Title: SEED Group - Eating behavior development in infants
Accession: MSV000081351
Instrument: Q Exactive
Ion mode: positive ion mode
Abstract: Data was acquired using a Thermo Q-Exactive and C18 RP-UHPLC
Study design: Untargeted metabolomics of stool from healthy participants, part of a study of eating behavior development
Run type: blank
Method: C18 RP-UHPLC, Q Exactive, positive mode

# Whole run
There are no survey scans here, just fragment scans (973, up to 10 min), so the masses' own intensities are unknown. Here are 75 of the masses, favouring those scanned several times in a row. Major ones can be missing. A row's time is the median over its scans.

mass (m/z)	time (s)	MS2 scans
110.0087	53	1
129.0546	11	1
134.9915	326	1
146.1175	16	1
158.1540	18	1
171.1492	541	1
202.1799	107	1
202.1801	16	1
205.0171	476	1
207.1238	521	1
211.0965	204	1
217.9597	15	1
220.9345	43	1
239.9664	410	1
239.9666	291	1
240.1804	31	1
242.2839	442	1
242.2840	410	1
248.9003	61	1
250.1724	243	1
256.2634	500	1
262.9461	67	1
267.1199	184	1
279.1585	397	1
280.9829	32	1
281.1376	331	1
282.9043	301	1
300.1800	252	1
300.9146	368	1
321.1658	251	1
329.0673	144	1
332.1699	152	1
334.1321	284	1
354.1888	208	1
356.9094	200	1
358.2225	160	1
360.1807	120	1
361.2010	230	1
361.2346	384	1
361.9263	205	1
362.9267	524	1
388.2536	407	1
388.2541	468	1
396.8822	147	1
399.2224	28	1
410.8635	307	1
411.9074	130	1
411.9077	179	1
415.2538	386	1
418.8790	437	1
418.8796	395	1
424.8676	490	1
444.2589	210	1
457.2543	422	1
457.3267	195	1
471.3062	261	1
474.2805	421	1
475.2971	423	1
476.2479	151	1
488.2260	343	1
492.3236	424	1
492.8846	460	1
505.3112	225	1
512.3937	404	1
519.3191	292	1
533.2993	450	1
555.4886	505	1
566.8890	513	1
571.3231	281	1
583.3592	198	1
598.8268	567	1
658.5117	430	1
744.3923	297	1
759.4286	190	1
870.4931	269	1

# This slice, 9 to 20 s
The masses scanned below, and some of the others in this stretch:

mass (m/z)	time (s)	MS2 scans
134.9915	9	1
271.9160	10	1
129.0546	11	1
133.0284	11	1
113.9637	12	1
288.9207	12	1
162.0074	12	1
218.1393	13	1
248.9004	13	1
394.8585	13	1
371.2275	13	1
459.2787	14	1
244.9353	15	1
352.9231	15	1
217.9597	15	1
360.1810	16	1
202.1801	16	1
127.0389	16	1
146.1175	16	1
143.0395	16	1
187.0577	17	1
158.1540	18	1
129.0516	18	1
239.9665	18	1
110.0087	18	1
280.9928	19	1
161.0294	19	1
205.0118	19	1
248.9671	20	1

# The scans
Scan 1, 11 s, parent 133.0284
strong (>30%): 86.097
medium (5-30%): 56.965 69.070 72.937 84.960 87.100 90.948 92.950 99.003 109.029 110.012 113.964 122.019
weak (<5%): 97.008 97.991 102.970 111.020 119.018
Not annotated.

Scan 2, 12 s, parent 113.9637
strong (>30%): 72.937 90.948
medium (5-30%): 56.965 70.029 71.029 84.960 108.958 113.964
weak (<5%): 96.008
Reads as iron adduct ion (FeC2H4NO+).

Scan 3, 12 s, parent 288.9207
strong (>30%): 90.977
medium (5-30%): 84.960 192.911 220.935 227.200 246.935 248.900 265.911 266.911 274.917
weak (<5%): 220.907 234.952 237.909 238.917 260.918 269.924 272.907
Reads as inorganic or metal-containing ion.

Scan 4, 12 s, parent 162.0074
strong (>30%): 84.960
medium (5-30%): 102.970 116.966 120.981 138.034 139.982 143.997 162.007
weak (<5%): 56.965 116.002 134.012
Reads as metal adduct ion.

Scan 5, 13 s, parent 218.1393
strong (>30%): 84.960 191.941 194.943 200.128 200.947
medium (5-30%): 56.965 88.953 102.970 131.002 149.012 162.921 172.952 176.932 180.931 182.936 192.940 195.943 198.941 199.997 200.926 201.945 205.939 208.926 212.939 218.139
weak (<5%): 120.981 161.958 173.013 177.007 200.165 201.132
Tentative composition C10H20NO4+.

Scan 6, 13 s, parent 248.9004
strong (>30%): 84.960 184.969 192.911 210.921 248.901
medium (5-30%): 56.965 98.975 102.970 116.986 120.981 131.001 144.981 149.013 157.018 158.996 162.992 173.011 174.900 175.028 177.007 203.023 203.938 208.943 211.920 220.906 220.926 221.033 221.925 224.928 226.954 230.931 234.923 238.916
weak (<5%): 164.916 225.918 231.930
Reads as inorganic or metal-containing ion.

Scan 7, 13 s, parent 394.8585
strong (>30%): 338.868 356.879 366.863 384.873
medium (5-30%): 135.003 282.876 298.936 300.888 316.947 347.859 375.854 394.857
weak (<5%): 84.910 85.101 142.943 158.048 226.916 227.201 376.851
Reads as inorganic or metal-containing ion.

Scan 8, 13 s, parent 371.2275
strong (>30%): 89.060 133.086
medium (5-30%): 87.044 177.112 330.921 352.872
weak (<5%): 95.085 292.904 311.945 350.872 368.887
[M+H]+ of C16H34O9, probably Octaethylene glycol, OCCOCCOCCOCCOCCOCCOCCOCCO.
Possible structures for C16H34O9 [M+H]+ (probability): Octaethylene glycol, OCCOCCOCCOCCOCCOCCOCCOCCO (89%) | not listed (11%)

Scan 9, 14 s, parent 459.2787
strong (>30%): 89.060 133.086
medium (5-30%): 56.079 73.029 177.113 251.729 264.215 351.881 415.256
[M+H]+ of C20H42O11, probably decaethylene glycol, OCCOCCOCCOCCOCCOCCOCCOCCOCCOCCO. Likely class: Organooxygen compounds.
Possible structures for C20H42O11 [M+H]+ (probability): decaethylene glycol, OCCOCCOCCOCCOCCOCCOCCOCCOCCOCCO (90%) | not listed (10%)

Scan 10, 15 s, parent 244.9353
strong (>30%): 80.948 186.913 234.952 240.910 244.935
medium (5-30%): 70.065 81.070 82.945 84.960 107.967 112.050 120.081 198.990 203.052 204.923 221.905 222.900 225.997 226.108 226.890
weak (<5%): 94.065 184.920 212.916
Reads as inorganic or metal-containing ion.

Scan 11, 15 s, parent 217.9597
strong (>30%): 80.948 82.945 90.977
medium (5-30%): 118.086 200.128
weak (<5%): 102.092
Reads as inorganic or metal-containing ion.

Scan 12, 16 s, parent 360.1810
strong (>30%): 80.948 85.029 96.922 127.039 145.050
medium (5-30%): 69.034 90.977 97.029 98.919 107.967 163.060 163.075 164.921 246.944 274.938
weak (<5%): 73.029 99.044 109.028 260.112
Tentative formulas, best first: C20H26NO5+ 0.13. By mass alone: 127.039 C6H7O3+, 97.029 C5H5O2+, 85.029 C4H5O2+, 69.034 C4H5O+.

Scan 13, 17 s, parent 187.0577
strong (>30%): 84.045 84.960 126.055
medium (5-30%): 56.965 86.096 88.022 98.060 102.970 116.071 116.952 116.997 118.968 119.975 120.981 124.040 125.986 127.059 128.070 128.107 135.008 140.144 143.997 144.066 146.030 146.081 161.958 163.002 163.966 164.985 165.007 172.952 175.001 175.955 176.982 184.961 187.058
Tentative composition C6H12NaO5+. This scan alone may not settle the call. Some main peaks are unassigned, so the spectrum may be mixed.

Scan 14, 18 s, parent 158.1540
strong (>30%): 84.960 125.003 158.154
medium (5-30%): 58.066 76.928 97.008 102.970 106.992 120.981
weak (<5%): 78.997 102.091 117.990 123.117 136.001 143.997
Tentative composition C9H20NO+. Some main peaks are unassigned, so the spectrum may be mixed.

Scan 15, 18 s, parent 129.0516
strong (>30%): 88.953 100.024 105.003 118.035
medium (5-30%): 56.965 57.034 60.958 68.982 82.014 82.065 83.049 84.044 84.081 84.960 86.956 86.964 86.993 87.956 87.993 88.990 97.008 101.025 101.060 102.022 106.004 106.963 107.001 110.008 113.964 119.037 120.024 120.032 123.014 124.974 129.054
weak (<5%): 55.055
By mass alone: 84.044 C4H6NO+.

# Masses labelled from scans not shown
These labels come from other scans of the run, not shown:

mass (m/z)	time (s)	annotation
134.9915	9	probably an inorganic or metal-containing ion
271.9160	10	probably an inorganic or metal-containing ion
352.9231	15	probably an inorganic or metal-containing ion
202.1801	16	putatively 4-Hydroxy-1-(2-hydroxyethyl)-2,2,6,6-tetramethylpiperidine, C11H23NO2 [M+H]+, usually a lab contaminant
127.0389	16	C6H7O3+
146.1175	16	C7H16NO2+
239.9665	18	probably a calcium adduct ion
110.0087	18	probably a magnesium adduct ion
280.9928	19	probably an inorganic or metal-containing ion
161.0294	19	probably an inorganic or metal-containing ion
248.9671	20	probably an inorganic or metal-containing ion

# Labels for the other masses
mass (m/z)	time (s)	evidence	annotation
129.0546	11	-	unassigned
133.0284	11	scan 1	unassigned
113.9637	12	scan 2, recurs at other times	probably an iron adduct ion (perhaps background, or a peak's tail)
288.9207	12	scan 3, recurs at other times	probably an inorganic or metal-containing ion (perhaps background, or a peak's tail)
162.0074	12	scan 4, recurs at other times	probably a metal adduct ion (perhaps background, or a peak's tail)
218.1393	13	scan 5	tentatively C10H20NO4+
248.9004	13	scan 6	probably an inorganic or metal-containing ion
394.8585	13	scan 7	probably an inorganic or metal-containing ion
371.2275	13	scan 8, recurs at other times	likely Octaethylene glycol, C16H34O9 [M+H]+, usually a lab contaminant (perhaps background, or a peak's tail)
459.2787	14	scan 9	likely decaethylene glycol, C20H42O11 [M+H]+, usually a lab contaminant
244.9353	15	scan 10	probably an inorganic or metal-containing ion
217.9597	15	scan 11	probably an inorganic or metal-containing ion
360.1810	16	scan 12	unassigned
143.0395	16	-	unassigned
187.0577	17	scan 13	tentatively C6H12NaO5+ (the spectrum may be mixed)
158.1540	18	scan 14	tentatively C9H20NO+ (the spectrum may be mixed)
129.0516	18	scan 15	unassigned
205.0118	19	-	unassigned